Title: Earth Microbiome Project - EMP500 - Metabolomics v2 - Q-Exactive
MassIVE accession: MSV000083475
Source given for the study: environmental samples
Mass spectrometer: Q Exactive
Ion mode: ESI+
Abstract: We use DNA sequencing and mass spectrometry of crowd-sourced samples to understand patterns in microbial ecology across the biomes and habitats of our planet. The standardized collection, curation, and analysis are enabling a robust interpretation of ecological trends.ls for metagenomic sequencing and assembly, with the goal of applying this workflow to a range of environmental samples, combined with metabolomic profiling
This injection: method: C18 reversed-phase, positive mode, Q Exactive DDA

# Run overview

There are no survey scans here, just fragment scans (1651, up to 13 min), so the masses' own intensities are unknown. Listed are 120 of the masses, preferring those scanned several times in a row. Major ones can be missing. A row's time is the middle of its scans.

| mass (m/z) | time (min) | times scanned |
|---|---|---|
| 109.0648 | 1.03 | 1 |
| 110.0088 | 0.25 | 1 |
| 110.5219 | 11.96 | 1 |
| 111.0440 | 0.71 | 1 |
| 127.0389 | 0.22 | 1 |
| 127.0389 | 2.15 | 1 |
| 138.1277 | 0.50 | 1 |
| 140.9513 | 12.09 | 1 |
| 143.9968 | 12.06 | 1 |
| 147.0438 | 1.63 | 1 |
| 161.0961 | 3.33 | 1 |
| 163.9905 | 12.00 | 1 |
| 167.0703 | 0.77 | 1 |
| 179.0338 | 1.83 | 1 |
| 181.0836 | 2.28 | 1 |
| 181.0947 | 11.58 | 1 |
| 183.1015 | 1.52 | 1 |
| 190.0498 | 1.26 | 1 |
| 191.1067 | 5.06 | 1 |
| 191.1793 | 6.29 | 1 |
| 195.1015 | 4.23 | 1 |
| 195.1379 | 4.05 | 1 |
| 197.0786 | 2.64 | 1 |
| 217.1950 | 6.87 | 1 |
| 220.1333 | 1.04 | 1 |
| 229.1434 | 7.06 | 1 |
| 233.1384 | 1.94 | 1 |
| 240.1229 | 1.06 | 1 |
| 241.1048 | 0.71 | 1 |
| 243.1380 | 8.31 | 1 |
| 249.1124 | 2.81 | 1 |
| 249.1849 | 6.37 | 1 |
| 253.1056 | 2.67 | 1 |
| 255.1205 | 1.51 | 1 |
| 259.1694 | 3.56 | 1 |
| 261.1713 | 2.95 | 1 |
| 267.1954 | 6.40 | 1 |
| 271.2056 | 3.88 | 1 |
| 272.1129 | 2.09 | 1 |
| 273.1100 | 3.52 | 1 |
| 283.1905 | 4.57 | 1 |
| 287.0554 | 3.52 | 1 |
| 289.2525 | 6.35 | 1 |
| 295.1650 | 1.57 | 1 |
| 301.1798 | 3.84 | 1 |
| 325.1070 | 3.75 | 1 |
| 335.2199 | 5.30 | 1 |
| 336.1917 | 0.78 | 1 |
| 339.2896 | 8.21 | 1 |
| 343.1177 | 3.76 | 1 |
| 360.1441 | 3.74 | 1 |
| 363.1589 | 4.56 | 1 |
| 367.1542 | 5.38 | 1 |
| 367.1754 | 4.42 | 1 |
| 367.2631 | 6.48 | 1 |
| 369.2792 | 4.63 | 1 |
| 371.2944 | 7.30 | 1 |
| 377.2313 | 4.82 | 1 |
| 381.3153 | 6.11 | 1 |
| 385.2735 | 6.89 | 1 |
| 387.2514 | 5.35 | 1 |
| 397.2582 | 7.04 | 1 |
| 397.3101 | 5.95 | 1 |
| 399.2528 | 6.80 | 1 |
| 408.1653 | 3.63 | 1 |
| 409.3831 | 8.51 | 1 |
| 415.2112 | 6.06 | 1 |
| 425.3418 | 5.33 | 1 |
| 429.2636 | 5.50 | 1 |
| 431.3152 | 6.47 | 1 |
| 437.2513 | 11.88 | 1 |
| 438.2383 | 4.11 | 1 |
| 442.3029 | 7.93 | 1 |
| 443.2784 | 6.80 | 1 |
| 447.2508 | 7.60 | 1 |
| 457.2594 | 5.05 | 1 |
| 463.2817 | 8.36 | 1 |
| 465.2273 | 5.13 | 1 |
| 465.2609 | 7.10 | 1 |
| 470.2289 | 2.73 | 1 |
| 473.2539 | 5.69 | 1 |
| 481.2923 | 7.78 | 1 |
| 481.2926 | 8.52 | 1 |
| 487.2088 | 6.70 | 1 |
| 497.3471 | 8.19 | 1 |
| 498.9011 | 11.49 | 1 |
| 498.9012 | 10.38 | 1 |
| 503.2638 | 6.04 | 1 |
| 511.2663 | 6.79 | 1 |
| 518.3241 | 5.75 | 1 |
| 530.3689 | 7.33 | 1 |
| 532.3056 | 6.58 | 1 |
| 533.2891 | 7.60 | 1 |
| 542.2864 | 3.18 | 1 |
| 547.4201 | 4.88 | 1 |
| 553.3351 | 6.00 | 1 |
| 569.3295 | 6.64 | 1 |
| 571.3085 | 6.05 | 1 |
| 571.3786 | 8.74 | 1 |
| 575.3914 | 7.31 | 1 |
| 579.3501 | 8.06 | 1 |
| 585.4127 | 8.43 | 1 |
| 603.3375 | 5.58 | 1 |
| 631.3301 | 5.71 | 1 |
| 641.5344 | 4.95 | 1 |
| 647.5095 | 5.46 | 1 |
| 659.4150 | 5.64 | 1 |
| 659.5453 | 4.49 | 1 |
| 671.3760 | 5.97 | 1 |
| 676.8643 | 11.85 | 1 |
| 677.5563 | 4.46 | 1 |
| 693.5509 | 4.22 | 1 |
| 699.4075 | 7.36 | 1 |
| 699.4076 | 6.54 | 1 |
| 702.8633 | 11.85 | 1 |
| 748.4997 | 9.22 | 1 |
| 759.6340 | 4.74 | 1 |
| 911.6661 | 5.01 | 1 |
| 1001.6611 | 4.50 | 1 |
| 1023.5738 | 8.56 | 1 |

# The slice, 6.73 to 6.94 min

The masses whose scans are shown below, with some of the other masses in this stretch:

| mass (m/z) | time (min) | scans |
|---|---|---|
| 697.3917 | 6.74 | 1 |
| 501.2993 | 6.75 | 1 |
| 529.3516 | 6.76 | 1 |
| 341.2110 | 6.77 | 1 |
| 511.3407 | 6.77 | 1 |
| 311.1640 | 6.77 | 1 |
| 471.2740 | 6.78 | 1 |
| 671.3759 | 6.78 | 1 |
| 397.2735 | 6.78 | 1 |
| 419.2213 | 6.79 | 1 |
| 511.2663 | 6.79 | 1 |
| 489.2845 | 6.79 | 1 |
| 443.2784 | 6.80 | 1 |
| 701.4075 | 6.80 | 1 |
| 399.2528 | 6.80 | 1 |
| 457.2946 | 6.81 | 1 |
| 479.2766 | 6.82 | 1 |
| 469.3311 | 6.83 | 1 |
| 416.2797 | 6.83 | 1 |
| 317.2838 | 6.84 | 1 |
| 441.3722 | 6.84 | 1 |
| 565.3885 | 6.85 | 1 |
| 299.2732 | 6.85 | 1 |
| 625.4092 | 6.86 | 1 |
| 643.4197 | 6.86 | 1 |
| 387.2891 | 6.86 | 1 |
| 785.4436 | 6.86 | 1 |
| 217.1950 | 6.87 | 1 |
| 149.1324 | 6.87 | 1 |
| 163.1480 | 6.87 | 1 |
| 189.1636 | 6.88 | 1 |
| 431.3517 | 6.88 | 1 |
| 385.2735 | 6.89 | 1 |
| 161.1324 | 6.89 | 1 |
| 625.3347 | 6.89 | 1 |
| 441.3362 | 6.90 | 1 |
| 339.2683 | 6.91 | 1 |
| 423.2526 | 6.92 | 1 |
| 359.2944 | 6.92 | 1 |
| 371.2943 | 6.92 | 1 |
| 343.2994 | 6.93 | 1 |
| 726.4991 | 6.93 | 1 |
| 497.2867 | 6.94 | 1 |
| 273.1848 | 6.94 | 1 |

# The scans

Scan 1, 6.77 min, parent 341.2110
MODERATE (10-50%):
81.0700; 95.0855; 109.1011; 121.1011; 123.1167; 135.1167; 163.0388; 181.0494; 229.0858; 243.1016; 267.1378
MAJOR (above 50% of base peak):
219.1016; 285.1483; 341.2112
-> Ion formula C22H29O3+; adduct and structure open. Confidence 1.00.
Peak formulas, by exact mass:
  81.0700 = C6H9+
  95.0855 = C7H11+
  109.1011 = C8H13+
  123.1167 = C9H15+
  163.0388 = C9H7O3+
  219.1016 = C13H15O3+
  229.0858 = C14H13O3+
  243.1016 = C15H15O3+
  267.1378 = C18H19O2+
  285.1483 = C18H21O3+
  341.2112 = precursor

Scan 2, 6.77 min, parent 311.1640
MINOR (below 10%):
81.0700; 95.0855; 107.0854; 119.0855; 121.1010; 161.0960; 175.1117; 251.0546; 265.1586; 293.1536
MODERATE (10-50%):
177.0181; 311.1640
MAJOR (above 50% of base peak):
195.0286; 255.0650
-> Fragments with one fitting formula: 119.0855 C9H11+, 107.0854 C8H11+, 95.0855 C7H11+, 81.0700 C6H9+.

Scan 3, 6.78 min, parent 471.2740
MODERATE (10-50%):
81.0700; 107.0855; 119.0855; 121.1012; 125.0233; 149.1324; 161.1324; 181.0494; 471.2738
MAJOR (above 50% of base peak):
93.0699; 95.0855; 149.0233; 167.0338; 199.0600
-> Ion formula probably C28H39O6+. Confidence 0.70.
Peak formulas, by exact mass:
  81.0700 = C6H9+
  93.0699 = C7H9+
  95.0855 = C7H11+
  107.0855 = C8H11+
  119.0855 = C9H11+
  125.0233 = C6H5O3+
  149.0233 = C8H5O3+
  149.1324 = C11H17+
  161.1324 = C12H17+
  167.0338 = C8H7O4+
  181.0494 = C9H9O4+
  199.0600 = C9H11O5+
  471.2738 = precursor

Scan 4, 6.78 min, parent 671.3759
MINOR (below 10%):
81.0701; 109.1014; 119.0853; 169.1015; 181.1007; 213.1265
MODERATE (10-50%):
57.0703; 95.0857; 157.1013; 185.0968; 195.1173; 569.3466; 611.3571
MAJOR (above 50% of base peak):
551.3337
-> Ion formula probably C36H56NaO10+. Confidence 0.81.
Peak formulas, by exact mass:
  57.0703 = C4H9+
  81.0701 = C6H9+
  95.0857 = C7H11+
  109.1014 = C8H13+
  119.0853 = C9H11+
  157.1013 = C12H13+
  169.1015 = C13H13+
  181.1007 = C14H13+
  185.0968 = C13H13O+
  195.1173 = C15H15+
  213.1265 = C15H17O+
  551.3337 = C32H48NaO6+
Candidates for C36H56O10 [M+Na]+, with the chance of each:
  CC(=O)OC1CC2OC(=O)CC3C(CCC4(C)C(C(C)C(OC(C)=O)C(OC(C)=O)C(C)C(C)C)CCC34)C2(C)CC1OC(C)=O 0.05
  COC(=O)CCC(C)C1CCC2C3C(OC(C)=O)CC4CC5(CCC4(C)C3CC(OC(C)=O)C12C)OOC1(CCCCC1C)OO5 0.04
  CC(=O)OC1CC2C3(C)C(OC(C)=O)CC(OC(C)=O)C(C)(C)C3CCC2(C)C2(C(=O)O)CCC(C3(C)CCC(C(C)(C)O)O3)C12 (in silico) 0.04
  not listed 0.87

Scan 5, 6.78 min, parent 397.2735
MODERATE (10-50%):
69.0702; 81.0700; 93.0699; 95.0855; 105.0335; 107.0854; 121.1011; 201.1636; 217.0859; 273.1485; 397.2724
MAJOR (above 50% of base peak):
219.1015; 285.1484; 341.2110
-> Ion formula C26H37O3+; adduct and structure open. Confidence 1.00.
Peak formulas, by exact mass:
  69.0702 = C5H9+
  81.0700 = C6H9+
  93.0699 = C7H9+
  95.0855 = C7H11+
  105.0335 = C7H5O+
  107.0854 = C8H11+
  201.1636 = C15H21+
  217.0859 = C13H13O3+
  219.1015 = C13H15O3+
  273.1485 = C17H21O3+
  285.1484 = C18H21O3+
  341.2110 = C22H29O3+
  397.2724 = precursor

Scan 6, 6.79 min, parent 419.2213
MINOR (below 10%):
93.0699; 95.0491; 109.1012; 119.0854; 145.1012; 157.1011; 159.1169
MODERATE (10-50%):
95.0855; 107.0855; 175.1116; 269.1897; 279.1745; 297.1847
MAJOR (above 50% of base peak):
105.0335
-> C27H31O4+; most likely C27H30O4 as [M+H]+. No structure assigned. Confidence 0.74.
Peak formulas, by exact mass:
  93.0699 = C7H9+
  95.0491 = C6H7O+
  95.0855 = C7H11+
  105.0335 = C7H5O+
  107.0855 = C8H11+
  109.1012 = C8H13+
  119.0854 = C9H11+
  157.1011 = C12H13+
  175.1116 = C12H15O+
  269.1897 = C19H25O+
  279.1745 = C20H23O+
  297.1847 = C20H25O2+

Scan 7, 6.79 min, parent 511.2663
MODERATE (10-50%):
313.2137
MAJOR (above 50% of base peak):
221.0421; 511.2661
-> Ion formula C28H40NaO7+; adduct and structure open. This ion alone may not settle the call. Confidence 0.97.
Peak formulas, by exact mass:
  221.0421 = C9H10NaO5+
  313.2137 = C19H30NaO2+
  511.2661 = precursor

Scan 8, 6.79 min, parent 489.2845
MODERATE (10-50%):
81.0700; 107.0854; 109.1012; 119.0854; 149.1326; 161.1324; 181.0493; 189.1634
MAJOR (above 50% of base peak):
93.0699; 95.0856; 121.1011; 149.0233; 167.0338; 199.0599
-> Ion formula C28H41O7+; adduct and structure open. Confidence 0.99.
Peak formulas, by exact mass:
  81.0700 = C6H9+
  93.0699 = C7H9+
  95.0856 = C7H11+
  107.0854 = C8H11+
  109.1012 = C8H13+
  119.0854 = C9H11+
  149.0233 = C8H5O3+
  149.1326 = C11H17+
  161.1324 = C12H17+
  167.0338 = C8H7O4+
  181.0493 = C9H9O4+
  189.1634 = C14H21+
  199.0599 = C9H11O5+

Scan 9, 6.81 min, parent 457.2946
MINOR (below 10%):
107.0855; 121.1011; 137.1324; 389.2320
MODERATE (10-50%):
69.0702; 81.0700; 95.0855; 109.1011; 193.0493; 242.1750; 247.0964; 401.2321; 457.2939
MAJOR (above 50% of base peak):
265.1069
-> Ion formula C28H41O5+; adduct and structure open. Confidence 0.99.
Peak formulas, by exact mass:
  69.0702 = C5H9+
  81.0700 = C6H9+
  95.0855 = C7H11+
  107.0855 = C8H11+
  109.1011 = C8H13+
  137.1324 = C10H17+
  193.0493 = C10H9O4+
  247.0964 = C14H15O4+
  265.1069 = C14H17O5+
  389.2320 = C23H33O5+
  401.2321 = C24H33O5+
  457.2939 = precursor

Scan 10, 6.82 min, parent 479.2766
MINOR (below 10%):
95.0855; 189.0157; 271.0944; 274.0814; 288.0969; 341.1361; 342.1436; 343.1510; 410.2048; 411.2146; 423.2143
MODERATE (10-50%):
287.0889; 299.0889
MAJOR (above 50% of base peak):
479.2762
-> Ion formula C28H40NaO5+; adduct and structure open. This ion alone may not settle the call. Confidence 0.97.
Peak formulas, by exact mass:
  95.0855 = C7H11+
  189.0157 = C8H6NaO4+
  271.0944 = C14H16NaO4+
  274.0814 = C13H15NaO5+•
  287.0889 = C14H16NaO5+
  299.0889 = C15H16NaO5+
  341.1361 = C18H22NaO5+
  342.1436 = C18H23NaO5+•
  343.1510 = C18H24NaO5+
  411.2146 = C23H32NaO5+
  423.2143 = C24H32NaO5+
  479.2762 = precursor

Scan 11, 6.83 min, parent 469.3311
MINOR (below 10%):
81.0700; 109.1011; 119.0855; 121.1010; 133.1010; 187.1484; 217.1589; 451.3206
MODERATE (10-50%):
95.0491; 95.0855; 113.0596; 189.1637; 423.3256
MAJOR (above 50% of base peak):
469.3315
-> Ion formula C30H45O4+; adduct and structure open. Confidence 1.00. Likely class: Prenol lipids.
Peak formulas, by exact mass:
  81.0700 = C6H9+
  95.0491 = C6H7O+
  95.0855 = C7H11+
  109.1011 = C8H13+
  113.0596 = C6H9O2+
  119.0855 = C9H11+
  187.1484 = C14H19+
  189.1637 = C14H21+
  217.1589 = C15H21O+
  423.3256 = C29H43O2+
  451.3206 = C30H43O3+
  469.3315 = precursor

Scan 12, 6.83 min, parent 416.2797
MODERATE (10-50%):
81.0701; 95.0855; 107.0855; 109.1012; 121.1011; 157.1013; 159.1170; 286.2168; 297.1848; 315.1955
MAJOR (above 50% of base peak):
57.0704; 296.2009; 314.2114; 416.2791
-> Ion formula C25H38NO4+; adduct and structure open. Confidence 0.95.
Peak formulas, by exact mass:
  57.0704 = C4H9+
  81.0701 = C6H9+
  95.0855 = C7H11+
  107.0855 = C8H11+
  109.1012 = C8H13+
  157.1013 = C12H13+
  286.2168 = C19H28NO+
  296.2009 = C20H26NO+
  297.1848 = C20H25O2+
  314.2114 = C20H28NO2+
  315.1955 = C20H27O3+
  416.2791 = precursor

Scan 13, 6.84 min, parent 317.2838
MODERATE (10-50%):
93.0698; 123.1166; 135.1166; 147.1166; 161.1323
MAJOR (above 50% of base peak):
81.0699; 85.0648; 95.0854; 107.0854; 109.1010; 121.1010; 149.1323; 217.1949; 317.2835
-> Ion formula C22H37O+; adduct and structure open. Confidence 0.99.
Peak formulas, by exact mass:
  81.0699 = C6H9+
  85.0648 = C5H9O+
  93.0698 = C7H9+
  95.0854 = C7H11+
  107.0854 = C8H11+
  109.1010 = C8H13+
  123.1166 = C9H15+
  147.1166 = C11H15+
  149.1323 = C11H17+
  161.1323 = C12H17+
  217.1949 = C16H25+
  317.2835 = precursor

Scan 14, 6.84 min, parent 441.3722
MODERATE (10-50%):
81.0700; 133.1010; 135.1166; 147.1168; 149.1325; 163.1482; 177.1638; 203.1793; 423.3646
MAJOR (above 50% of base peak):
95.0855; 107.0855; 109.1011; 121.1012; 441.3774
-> Neutral formula C30H48O2 ([M+H]+); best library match 22-Hydoxy-2-hopen-1-one, SMILES CC(C)(O)C1CCC2(C)C1CCC1(C)C2CCC2C3(C)C(=O)C=CC(C)(C)C3CCC21C.
Peak formulas, by exact mass:
  81.0700 = C6H9+
  95.0855 = C7H11+
  107.0855 = C8H11+
  109.1011 = C8H13+
  147.1168 = C11H15+
  149.1325 = C11H17+
  163.1482 = C12H19+
  177.1638 = C13H21+
  203.1793 = C15H23+
  441.3774 = precursor

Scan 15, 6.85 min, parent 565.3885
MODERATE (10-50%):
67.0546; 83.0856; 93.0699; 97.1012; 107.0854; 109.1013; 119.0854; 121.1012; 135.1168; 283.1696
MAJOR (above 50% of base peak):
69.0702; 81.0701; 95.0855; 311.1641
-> Ranked ion formulas (unconfirmed): C36H53O5+, score 0.88. If C36H53O5+: assigned product ions: 311.1641 C20H23O3+, 283.1696 C19H23O2+, 119.0854 C9H11+, 109.1013 C8H13+, 107.0854 C8H11+, 97.1012 C7H13+, 95.0855 C7H11+, 93.0699 C7H9+, 83.0856 C6H11+, 81.0701 C6H9+, 69.0702 C5H9+, 67.0546 C5H7+. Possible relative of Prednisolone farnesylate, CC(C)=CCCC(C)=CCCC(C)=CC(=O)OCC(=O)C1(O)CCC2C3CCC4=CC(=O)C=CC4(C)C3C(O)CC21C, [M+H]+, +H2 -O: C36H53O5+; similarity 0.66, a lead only.

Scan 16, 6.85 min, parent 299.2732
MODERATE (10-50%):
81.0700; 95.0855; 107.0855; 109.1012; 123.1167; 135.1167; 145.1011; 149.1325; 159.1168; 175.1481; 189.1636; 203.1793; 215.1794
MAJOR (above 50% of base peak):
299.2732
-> Ion formula C22H35+; adduct and structure open. Confidence 0.98.
Peak formulas, by exact mass:
  81.0700 = C6H9+
  95.0855 = C7H11+
  107.0855 = C8H11+
  109.1012 = C8H13+
  123.1167 = C9H15+
  149.1325 = C11H17+
  175.1481 = C13H19+
  189.1636 = C14H21+
  203.1793 = C15H23+
  215.1794 = C16H23+
  299.2732 = precursor

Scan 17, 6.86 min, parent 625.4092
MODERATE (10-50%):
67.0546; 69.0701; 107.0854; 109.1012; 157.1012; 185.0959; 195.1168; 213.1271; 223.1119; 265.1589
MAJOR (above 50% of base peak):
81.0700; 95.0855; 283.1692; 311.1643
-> Ranked ion formulas (unconfirmed): C38H57O7+, score 0.72. If right, neutral C38H56O7, [M+H]+. If C38H57O7+: peaks explained: 311.1643 C20H23O3+, 283.1692 C19H23O2+, 265.1589 C19H21O+, 223.1119 C16H15O+, 213.1271 C15H17O+, 195.1168 C15H15+, 185.0959 C13H13O+, 157.1012 C12H13+, 109.1012 C8H13+, 107.0854 C8H11+, 95.0855 C7H11+, 81.0700 C6H9+, 69.0701 C5H9+, 67.0546 C5H7+.

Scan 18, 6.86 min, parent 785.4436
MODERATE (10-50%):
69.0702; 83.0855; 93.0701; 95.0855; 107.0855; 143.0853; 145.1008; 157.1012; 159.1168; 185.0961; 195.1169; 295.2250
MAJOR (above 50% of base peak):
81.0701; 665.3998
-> Fragments with one fitting formula: 157.1012 C12H13+, 143.0853 C11H11+, 107.0855 C8H11+, 95.0855 C7H11+, 93.0701 C7H9+, 83.0855 C6H11+, 81.0701 C6H9+, 69.0702 C5H9+.

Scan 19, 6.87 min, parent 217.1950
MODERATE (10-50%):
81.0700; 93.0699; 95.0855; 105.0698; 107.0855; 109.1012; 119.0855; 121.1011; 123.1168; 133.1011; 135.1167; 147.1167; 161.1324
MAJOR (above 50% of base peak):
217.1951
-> Ion formula C16H25+; adduct and structure open. Confidence 1.00.
Peak formulas, by exact mass:
  81.0700 = C6H9+
  93.0699 = C7H9+
  95.0855 = C7H11+
  105.0698 = C8H9+
  107.0855 = C8H11+
  109.1012 = C8H13+
  119.0855 = C9H11+
  123.1168 = C9H15+
  147.1167 = C11H15+
  161.1324 = C12H17+
  217.1951 = precursor

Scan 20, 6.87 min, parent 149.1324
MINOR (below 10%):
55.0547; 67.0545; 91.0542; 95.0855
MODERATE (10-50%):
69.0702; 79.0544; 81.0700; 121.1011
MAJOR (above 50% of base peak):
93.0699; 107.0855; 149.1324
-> Ion formula C11H17+; adduct and structure open. Confidence 1.00.
Peak formulas, by exact mass:
  55.0547 = C4H7+
  67.0545 = C5H7+
  69.0702 = C5H9+
  79.0544 = C6H7+
  81.0700 = C6H9+
  91.0542 = C7H7+
  93.0699 = C7H9+
  95.0855 = C7H11+
  107.0855 = C8H11+
  149.1324 = precursor

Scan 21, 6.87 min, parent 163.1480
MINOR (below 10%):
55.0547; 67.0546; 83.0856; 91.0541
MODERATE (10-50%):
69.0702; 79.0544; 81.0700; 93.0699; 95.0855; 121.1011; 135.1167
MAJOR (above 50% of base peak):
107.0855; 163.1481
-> Ion formula C12H19+; adduct and structure open. Confidence 1.00.
Peak formulas, by exact mass:
  55.0547 = C4H7+
  67.0546 = C5H7+
  69.0702 = C5H9+
  79.0544 = C6H7+
  81.0700 = C6H9+
  83.0856 = C6H11+
  93.0699 = C7H9+
  95.0855 = C7H11+
  107.0855 = C8H11+
  163.1481 = precursor

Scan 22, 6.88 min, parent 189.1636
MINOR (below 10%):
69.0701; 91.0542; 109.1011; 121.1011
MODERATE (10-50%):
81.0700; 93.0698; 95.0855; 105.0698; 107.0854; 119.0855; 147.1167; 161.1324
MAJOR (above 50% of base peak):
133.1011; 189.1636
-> Ion formula C14H21+; adduct and structure open. Confidence 1.00.
Peak formulas, by exact mass:
  69.0701 = C5H9+
  81.0700 = C6H9+
  91.0542 = C7H7+
  93.0698 = C7H9+
  95.0855 = C7H11+
  105.0698 = C8H9+
  107.0854 = C8H11+
  109.1011 = C8H13+
  119.0855 = C9H11+
  147.1167 = C11H15+
  161.1324 = C12H17+
  189.1636 = precursor

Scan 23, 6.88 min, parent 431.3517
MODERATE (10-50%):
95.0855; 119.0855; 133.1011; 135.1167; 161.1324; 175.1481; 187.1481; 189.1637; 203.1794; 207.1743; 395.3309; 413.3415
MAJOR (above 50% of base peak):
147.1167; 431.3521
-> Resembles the [M+H-H2O]+ spectrum of Protopanaxatriol (CC(C)=CCCC(C)(O)C1CCC2(C)C1C(O)CC1C3(C)CCC(O)C(C)(C)C3C(O)CC12C, m/z 459.3833); the precursor differs by -C2H4. Ion formula C28H47O3+. The link is tentative.
Peak formulas, by exact mass:
  95.0855 = C7H11+
  119.0855 = C9H11+
  147.1167 = C11H15+
  161.1324 = C12H17+
  175.1481 = C13H19+
  187.1481 = C14H19+
  189.1637 = C14H21+
  203.1794 = C15H23+
  207.1743 = C14H23O+
  395.3309 = C28H43O+
  413.3415 = C28H45O2+
  431.3521 = precursor

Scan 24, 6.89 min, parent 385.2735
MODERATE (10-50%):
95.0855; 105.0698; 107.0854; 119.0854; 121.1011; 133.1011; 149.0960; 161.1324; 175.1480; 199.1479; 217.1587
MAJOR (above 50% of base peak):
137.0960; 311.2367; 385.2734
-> Ion formula C25H37O3+; adduct and structure open. Confidence 0.99.
Peak formulas, by exact mass:
  95.0855 = C7H11+
  105.0698 = C8H9+
  107.0854 = C8H11+
  119.0854 = C9H11+
  137.0960 = C9H13O+
  149.0960 = C10H13O+
  161.1324 = C12H17+
  175.1480 = C13H19+
  199.1479 = C15H19+
  217.1587 = C15H21O+
  311.2367 = C22H31O+
  385.2734 = precursor

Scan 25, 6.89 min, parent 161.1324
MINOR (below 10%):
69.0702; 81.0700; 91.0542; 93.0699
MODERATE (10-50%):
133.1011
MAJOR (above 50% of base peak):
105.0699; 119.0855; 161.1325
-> Ion formula C12H17+; adduct and structure open. Confidence 0.99.
Peak formulas, by exact mass:
  69.0702 = C5H9+
  81.0700 = C6H9+
  91.0542 = C7H7+
  93.0699 = C7H9+
  105.0699 = C8H9+
  119.0855 = C9H11+
  161.1325 = precursor

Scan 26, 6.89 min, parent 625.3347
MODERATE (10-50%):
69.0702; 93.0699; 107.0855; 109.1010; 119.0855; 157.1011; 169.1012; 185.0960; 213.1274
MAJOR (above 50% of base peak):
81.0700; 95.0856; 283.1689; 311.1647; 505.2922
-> Fragments with one fitting formula: 169.1012 C13H13+, 157.1011 C12H13+, 119.0855 C9H11+, 109.1010 C8H13+, 107.0855 C8H11+, 95.0856 C7H11+, 93.0699 C7H9+, 81.0700 C6H9+, 69.0702 C5H9+. Ranked ion formulas (unconfirmed): C29H54O12P+, score 0.37; C34H50NaO9+, score 0.16.

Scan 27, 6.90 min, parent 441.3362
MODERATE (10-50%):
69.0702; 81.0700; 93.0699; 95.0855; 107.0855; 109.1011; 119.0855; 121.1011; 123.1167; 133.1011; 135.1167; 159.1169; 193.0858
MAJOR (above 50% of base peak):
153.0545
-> Ion formula C29H45O3+; adduct and structure open. Confidence 1.00.
Peak formulas, by exact mass:
  69.0702 = C5H9+
  81.0700 = C6H9+
  93.0699 = C7H9+
  95.0855 = C7H11+
  107.0855 = C8H11+
  109.1011 = C8H13+
  119.0855 = C9H11+
  123.1167 = C9H15+
  153.0545 = C8H9O3+
  193.0858 = C11H13O3+

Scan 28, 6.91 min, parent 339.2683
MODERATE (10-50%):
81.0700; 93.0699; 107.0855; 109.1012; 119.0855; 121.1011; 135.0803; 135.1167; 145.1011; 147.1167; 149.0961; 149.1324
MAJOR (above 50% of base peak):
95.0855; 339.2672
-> Ion formula C24H35O+; adduct and structure open. Confidence 0.99.
Peak formulas, by exact mass:
  81.0700 = C6H9+
  93.0699 = C7H9+
  95.0855 = C7H11+
  107.0855 = C8H11+
  109.1012 = C8H13+
  119.0855 = C9H11+
  135.0803 = C9H11O+
  147.1167 = C11H15+
  149.0961 = C10H13O+
  149.1324 = C11H17+
  339.2672 = precursor

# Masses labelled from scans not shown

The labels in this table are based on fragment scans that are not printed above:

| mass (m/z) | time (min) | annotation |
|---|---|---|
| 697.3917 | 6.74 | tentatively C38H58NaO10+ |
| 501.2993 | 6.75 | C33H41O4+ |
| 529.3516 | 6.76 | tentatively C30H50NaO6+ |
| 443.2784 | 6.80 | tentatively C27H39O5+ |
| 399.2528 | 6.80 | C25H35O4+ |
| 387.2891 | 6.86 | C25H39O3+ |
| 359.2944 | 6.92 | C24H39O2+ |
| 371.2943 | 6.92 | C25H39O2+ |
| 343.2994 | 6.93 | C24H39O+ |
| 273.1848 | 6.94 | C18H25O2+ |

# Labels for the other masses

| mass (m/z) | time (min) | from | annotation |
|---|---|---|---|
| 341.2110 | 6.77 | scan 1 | C22H29O3+ |
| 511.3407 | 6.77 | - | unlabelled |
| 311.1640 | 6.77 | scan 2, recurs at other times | unlabelled (perhaps background, or a peak's tail) |
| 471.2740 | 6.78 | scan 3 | tentatively C28H39O6+ |
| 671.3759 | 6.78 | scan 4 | tentatively C36H56NaO10+ |
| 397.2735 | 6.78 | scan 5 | C26H37O3+ |
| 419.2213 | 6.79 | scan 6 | probably C27H30O4 [M+H]+ |
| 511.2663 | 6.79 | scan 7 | probably C28H40NaO7+ |
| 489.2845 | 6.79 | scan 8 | C28H41O7+ |
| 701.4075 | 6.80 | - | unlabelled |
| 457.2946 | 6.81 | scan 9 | C28H41O5+ |
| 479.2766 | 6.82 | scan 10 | probably C28H40NaO5+ |
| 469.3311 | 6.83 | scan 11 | C30H45O4+ |
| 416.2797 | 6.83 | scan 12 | C25H38NO4+ |
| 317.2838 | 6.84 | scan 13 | C22H37O+ |
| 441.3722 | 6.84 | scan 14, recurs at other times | putatively 22-Hydoxy-2-hopen-1-one, C30H48O2 [M+H]+ (perhaps background, or a peak's tail) |
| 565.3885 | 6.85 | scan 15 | unlabelled |
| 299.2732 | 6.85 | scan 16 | C22H35+ |
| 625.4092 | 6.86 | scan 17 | unlabelled |
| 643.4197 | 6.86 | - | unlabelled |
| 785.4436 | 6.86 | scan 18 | unlabelled |
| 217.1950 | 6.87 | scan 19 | C16H25+ |
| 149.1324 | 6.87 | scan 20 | C11H17+ |
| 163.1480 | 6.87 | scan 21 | C12H19+ |
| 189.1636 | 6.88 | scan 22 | C14H21+ |
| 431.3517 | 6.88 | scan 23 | C28H47O3+ |
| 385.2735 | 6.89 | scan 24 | C25H37O3+ |
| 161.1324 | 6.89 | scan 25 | C12H17+ |
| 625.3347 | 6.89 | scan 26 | unlabelled |
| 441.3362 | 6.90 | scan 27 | C29H45O3+ |
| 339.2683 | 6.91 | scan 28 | C24H35O+ |
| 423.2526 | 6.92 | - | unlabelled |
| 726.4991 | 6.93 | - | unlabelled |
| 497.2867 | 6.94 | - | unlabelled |